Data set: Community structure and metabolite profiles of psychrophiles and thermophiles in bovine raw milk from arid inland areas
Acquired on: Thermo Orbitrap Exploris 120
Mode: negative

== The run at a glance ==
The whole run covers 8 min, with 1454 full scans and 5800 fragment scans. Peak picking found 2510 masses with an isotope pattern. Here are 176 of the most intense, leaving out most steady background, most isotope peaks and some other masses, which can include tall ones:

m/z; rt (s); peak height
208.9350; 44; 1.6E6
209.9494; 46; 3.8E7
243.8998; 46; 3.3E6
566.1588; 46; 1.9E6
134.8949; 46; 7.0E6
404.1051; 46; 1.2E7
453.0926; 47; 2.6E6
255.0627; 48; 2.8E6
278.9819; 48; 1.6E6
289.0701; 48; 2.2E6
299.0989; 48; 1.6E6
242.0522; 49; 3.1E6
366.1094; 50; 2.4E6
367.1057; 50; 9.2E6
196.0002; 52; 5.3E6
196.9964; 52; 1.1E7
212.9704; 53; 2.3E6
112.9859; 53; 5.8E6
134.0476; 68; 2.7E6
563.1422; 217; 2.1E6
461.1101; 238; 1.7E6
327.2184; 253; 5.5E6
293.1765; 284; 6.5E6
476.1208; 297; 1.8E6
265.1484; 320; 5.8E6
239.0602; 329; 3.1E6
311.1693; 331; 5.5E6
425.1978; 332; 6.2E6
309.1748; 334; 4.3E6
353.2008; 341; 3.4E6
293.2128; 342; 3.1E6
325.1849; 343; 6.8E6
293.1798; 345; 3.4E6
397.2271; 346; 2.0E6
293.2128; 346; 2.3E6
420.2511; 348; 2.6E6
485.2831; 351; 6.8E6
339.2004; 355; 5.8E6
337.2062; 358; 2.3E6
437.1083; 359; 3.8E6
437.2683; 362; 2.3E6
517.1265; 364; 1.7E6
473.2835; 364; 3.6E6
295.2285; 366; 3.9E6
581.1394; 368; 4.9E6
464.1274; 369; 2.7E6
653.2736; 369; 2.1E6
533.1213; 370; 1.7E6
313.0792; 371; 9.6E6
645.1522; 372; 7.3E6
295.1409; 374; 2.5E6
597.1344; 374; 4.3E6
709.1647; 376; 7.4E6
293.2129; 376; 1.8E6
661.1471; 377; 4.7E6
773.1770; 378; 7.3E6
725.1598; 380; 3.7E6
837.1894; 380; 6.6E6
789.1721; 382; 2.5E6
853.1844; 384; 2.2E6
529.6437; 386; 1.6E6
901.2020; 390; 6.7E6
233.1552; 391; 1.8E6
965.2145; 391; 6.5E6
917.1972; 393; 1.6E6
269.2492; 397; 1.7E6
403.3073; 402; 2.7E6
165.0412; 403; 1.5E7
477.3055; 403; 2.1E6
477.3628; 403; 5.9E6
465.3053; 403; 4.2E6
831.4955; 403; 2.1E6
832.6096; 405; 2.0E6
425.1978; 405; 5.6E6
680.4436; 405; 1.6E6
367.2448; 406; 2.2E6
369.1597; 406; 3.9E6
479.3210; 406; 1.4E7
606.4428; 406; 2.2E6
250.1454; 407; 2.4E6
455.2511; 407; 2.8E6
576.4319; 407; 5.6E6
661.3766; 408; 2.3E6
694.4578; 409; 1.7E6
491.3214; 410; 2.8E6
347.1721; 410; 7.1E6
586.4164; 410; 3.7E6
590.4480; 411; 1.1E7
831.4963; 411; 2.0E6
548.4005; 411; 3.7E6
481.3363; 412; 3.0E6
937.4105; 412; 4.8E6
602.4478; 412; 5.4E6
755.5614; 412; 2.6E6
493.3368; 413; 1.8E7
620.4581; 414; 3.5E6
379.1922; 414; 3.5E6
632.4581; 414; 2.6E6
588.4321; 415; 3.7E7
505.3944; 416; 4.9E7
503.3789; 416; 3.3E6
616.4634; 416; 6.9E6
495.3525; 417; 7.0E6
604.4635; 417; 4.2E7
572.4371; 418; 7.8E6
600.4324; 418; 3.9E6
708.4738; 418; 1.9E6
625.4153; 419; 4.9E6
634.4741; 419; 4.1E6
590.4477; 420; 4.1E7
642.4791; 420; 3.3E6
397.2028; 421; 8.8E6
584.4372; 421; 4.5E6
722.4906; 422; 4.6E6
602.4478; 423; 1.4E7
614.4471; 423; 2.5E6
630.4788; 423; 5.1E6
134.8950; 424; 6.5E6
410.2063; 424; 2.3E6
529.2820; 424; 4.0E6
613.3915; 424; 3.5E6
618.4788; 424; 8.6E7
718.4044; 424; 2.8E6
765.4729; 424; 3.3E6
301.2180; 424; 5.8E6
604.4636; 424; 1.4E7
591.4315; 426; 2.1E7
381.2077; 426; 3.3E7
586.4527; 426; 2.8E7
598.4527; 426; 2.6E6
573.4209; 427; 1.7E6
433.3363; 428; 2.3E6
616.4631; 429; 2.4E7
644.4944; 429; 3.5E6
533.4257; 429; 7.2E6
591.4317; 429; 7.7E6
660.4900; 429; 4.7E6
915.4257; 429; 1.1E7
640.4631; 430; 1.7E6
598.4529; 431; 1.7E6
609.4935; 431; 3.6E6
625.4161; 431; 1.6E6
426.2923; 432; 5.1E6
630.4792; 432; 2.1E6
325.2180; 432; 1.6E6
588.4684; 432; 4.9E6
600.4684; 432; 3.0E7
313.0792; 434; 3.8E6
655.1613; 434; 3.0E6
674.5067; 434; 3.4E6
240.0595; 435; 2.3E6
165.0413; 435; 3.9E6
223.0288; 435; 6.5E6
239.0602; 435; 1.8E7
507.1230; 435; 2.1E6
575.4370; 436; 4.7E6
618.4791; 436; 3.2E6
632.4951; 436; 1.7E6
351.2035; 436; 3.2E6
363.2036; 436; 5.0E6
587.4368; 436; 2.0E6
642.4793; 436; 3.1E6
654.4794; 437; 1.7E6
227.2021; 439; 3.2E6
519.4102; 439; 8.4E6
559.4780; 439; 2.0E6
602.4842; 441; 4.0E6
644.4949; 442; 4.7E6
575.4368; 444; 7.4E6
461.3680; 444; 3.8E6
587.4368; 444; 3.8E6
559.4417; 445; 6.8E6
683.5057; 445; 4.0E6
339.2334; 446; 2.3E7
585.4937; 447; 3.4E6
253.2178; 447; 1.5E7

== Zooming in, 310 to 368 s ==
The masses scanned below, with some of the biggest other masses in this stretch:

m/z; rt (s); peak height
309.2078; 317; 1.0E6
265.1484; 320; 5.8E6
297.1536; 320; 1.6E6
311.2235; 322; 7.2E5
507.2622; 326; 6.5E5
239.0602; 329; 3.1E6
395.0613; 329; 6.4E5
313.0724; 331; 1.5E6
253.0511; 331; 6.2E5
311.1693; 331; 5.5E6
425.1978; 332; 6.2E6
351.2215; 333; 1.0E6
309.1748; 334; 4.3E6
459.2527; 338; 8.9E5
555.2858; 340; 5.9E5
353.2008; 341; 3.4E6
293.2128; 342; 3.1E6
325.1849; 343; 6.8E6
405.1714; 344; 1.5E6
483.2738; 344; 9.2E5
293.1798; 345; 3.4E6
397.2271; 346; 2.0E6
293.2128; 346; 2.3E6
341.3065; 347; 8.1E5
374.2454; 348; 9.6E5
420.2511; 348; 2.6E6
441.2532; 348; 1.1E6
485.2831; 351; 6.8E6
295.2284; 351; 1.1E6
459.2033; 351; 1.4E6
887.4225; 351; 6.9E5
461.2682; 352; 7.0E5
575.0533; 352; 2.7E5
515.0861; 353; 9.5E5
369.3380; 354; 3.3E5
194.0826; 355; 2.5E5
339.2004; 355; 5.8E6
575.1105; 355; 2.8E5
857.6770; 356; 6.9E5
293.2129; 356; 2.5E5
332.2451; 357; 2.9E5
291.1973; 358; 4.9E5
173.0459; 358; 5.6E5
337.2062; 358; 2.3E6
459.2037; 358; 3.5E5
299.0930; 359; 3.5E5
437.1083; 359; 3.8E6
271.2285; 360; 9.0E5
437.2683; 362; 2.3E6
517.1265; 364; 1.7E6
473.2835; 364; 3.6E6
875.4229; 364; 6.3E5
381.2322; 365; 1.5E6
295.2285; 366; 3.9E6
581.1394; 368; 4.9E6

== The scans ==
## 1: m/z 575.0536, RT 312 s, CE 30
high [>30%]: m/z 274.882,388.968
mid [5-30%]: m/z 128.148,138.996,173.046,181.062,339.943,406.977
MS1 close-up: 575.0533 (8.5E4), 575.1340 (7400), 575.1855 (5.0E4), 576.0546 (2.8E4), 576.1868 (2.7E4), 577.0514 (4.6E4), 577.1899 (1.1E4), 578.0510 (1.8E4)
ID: Reads as inorganic or metal-containing ion.

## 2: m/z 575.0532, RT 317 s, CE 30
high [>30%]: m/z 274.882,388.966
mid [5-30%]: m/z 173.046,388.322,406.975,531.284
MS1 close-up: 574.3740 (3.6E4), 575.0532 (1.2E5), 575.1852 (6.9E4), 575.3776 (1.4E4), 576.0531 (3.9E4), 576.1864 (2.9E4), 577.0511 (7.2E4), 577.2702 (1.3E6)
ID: Reads as inorganic or metal-containing ion. The spectrum may be mixed.

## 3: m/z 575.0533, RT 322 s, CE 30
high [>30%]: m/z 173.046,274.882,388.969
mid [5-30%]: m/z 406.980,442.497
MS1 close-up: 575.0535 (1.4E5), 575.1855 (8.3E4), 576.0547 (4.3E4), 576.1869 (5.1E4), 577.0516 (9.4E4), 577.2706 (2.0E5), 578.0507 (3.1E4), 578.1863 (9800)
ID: Reads as inorganic or metal-containing ion.

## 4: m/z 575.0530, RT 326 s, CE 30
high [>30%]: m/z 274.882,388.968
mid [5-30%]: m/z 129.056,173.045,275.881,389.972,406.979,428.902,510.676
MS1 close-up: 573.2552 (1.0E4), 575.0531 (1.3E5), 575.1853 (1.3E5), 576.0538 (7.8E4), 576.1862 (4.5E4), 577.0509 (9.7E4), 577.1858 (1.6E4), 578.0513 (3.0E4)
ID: Reads as inorganic or metal-containing ion.

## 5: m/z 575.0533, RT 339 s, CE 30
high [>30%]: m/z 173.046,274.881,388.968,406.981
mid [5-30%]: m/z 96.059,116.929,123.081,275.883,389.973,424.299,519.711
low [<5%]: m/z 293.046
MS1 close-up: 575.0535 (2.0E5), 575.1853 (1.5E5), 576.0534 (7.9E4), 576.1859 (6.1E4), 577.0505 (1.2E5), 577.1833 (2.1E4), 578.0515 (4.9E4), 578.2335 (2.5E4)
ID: Reads as inorganic or metal-containing ion.

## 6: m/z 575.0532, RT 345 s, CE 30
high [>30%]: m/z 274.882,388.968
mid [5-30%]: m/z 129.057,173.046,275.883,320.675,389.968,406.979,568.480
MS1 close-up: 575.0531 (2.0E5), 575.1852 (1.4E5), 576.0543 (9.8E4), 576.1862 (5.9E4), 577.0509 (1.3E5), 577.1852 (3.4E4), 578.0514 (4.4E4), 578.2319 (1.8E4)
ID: Reads as inorganic or metal-containing ion.

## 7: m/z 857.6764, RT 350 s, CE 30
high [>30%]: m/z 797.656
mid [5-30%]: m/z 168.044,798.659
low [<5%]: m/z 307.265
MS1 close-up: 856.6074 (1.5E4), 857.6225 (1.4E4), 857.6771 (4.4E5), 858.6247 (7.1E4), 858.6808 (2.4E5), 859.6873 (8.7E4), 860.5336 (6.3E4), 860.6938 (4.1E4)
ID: SM 42:2;O2, C47H93N2O6P, [M+HCOO]-; sphingomyelin by its class-specific fragments.
Peaks:
168.044 C4H11NO4P-
797.656 C46H90N2O6P- (loss of C2H4O2)

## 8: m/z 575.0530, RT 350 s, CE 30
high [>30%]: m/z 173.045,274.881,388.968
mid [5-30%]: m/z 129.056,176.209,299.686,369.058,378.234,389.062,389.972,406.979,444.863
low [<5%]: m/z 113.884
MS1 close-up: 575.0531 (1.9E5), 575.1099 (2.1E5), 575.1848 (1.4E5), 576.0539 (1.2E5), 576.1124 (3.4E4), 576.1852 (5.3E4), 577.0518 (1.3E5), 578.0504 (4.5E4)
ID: Reads as inorganic or metal-containing ion. The spectrum may be mixed.

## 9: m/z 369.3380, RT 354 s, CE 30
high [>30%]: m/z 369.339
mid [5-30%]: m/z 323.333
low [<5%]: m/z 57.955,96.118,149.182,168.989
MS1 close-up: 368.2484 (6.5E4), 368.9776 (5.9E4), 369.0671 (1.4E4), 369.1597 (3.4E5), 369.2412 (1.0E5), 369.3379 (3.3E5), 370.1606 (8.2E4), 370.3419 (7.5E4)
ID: Ion formula C23H45O3-; adduct and structure open.
Peaks:
323.333 C22H43O- (loss of CH2O2)
369.339 precursor

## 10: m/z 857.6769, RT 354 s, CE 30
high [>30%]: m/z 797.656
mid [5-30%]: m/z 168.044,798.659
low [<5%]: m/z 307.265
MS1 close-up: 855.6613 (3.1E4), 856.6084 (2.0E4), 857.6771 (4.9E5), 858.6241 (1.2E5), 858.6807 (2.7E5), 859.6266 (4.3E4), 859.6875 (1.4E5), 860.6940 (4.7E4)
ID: Level 3: SM 42:2;O2 | C47H93N2O6P | [M+HCOO]-.
Peaks:
168.044 C4H11NO4P-
797.656 C46H90N2O6P- (loss of C2H4O2)

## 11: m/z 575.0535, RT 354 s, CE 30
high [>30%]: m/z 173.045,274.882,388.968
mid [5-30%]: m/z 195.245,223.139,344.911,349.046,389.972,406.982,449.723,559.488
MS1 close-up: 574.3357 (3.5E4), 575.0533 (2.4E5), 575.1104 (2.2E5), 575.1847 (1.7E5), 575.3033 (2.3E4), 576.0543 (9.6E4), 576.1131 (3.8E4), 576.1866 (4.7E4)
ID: Reads as inorganic or metal-containing ion. The spectrum may be mixed.

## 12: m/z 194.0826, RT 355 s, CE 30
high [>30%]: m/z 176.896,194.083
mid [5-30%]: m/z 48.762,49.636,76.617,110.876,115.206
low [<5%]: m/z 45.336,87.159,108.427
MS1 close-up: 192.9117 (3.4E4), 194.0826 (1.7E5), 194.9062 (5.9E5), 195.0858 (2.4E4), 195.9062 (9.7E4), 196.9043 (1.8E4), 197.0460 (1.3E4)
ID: Ion formula probably C10H12NO3-. This scan alone may not settle the call.

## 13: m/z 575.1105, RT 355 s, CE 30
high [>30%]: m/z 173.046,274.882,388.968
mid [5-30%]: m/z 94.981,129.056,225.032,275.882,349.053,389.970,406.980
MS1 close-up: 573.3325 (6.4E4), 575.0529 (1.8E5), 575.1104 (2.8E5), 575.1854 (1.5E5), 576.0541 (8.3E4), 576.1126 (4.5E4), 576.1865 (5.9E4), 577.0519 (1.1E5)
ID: Reads as inorganic or metal-containing ion. The spectrum may be mixed.

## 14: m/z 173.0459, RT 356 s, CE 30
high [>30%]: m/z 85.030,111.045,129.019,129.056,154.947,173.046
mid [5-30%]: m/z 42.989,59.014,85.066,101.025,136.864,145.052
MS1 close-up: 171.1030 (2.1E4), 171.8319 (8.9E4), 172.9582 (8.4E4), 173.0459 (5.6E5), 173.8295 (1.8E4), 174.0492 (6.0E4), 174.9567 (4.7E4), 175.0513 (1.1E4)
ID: C7H9O5-; most likely C7H10O5 as [M-H]-. No structure assigned.
Peaks:
59.014 C2H3O2-
85.030 C4H5O2- (loss of C3H4O3)
85.066 C5H9O- (loss of C2O4)
101.025 C4H5O3- (loss of C3H4O2)
111.045 C6H7O2- (loss of CH2O3)
129.019 C5H5O4- (loss of C2H4O)
129.056 C6H9O3- (loss of CO2)
145.052 C6H9O4- (loss of CO)
173.046 precursor
Possible structures for C7H10O5 [M-H]- (probability):
2-Oxoheptanedioic acid, O=C(O)CCCCC(=O)C(=O)O: 30%
C=C(C(=O)O)C(O)CCC(=O)O (in silico): 5%
2-(2-oxoethyl)pentanedioic acid, O=CCC(CCC(=O)O)C(=O)O: 4%
O=C(O)CCC1OC(=O)CC1O (in silico): 3%
none of these: 58%

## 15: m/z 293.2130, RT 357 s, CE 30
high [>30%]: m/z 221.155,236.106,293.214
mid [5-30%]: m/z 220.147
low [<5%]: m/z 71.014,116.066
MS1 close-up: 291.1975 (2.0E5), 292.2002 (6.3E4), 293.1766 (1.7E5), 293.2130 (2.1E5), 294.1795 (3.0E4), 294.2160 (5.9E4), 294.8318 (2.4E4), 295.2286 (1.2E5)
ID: C18H29O3-; most likely C18H30O3 as [M-H]-. No structure assigned.
Peaks:
71.014 C3H3O2-
220.147 C14H20O2-•
221.155 C14H21O2- (loss of C4H8O)
293.214 precursor

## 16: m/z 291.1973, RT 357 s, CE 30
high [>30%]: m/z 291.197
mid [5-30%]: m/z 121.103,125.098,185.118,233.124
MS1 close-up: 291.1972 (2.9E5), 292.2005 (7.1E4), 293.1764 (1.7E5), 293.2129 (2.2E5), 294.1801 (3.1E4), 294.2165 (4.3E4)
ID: Tentatively the lipid FA 18:4;O (C18H28O3, [M-H]-).
Peaks:
121.103 C9H13-
125.098 C8H13O-
185.118 C10H17O3-
291.197 precursor

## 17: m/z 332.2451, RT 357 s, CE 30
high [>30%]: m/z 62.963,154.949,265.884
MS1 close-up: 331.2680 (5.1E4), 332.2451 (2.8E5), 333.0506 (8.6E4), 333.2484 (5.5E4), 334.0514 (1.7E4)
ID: Ion formula probably C17H34NO5-.

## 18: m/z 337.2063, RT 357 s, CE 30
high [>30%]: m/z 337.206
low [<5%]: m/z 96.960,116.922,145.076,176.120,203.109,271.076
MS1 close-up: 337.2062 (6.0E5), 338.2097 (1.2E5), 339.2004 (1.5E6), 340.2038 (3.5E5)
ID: Ion formula probably C16H33O5S-. Another ion of the same compound would help confirm this.
Peaks:
96.960 HO4S-
176.120 C12H16O-•
337.206 precursor

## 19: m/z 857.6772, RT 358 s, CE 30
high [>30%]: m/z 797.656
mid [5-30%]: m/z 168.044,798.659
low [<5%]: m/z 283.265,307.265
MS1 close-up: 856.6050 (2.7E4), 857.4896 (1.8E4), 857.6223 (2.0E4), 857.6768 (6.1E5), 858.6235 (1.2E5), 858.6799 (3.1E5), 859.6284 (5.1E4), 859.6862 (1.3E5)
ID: Fragments are those of a sphingomyelin. Mass fits SM 42:2;O2, C47H93N2O6P, as [M+HCOO]-.
Peaks:
168.044 C4H11NO4P-
797.656 C46H90N2O6P- (loss of C2H4O2)

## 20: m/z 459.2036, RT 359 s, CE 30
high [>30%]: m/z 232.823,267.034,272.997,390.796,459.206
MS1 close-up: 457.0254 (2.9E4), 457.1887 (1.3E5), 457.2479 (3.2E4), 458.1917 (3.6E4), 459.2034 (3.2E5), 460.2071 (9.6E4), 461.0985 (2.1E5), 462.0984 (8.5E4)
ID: Ion formula probably C25H31O8-. Some main peaks are unassigned, so the spectrum may be mixed.

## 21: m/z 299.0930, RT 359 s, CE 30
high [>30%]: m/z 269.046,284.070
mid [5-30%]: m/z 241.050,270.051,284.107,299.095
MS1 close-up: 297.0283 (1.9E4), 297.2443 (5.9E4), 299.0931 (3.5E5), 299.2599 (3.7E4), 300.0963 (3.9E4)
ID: C17H15O5-; most likely C17H16O5 as [M-H]-. No structure assigned.
Peaks:
269.046 C15H9O5- (loss of C2H6)
284.070 C16H12O5-•
299.095 precursor

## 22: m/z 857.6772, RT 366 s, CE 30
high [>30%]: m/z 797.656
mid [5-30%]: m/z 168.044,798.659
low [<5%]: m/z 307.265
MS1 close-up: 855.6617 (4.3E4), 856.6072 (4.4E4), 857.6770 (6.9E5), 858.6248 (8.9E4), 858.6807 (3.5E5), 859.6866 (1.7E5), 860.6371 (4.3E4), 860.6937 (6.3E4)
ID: SM 42:2;O2, C47H93N2O6P, [M+HCOO]-; sphingomyelin by its class-specific fragments. Sum composition; the individual chains are not resolved.
Peaks:
168.044 C4H11NO4P-
307.265 C20H35O2-
797.656 C46H90N2O6P- (loss of C2H4O2)

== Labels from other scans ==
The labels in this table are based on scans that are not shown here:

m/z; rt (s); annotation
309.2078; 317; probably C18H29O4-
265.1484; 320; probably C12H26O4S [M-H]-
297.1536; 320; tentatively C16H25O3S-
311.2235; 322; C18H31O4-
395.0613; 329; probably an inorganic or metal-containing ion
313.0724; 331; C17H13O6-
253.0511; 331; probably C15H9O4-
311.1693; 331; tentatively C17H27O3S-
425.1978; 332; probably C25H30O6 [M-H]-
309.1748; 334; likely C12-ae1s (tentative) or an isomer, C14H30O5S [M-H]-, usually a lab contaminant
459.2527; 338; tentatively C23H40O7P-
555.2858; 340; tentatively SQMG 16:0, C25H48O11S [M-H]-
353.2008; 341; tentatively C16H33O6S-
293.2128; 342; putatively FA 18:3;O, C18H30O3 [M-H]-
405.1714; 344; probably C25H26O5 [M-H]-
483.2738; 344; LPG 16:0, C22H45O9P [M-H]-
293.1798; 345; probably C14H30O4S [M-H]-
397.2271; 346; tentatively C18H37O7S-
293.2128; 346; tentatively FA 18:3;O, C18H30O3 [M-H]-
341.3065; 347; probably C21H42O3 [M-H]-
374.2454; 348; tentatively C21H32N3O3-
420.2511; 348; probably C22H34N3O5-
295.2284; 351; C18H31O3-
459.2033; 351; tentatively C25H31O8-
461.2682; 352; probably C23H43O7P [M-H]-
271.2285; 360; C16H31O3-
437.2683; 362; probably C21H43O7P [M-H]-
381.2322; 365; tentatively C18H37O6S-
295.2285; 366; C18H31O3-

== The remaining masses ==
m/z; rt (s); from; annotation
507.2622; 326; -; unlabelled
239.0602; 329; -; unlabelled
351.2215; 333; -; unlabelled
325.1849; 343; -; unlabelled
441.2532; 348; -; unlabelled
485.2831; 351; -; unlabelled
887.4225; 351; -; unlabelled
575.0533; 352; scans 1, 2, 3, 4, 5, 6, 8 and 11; probably an inorganic or metal-containing ion
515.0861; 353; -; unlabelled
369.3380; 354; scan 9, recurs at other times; C23H45O3- (perhaps background, or a peak's tail)
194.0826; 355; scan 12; tentatively C10H12NO3-
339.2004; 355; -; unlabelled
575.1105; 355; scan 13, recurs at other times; probably an inorganic or metal-containing ion (perhaps background, or a peak's tail)
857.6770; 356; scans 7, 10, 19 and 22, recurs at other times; SM 42:2;O2, C47H93N2O6P [M+HCOO]- (perhaps background, or a peak's tail)
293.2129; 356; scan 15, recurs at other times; probably C18H30O3 [M-H]- (perhaps background, or a peak's tail)
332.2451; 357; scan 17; tentatively C17H34NO5-
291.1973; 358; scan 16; tentatively FA 18:4;O, C18H28O3 [M-H]-
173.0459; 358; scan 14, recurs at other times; probably C7H10O5 [M-H]- (perhaps background, or a peak's tail)
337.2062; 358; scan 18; tentatively C16H33O5S-
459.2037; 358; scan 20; tentatively C25H31O8- (the spectrum may be mixed)
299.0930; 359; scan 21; probably C17H16O5 [M-H]-
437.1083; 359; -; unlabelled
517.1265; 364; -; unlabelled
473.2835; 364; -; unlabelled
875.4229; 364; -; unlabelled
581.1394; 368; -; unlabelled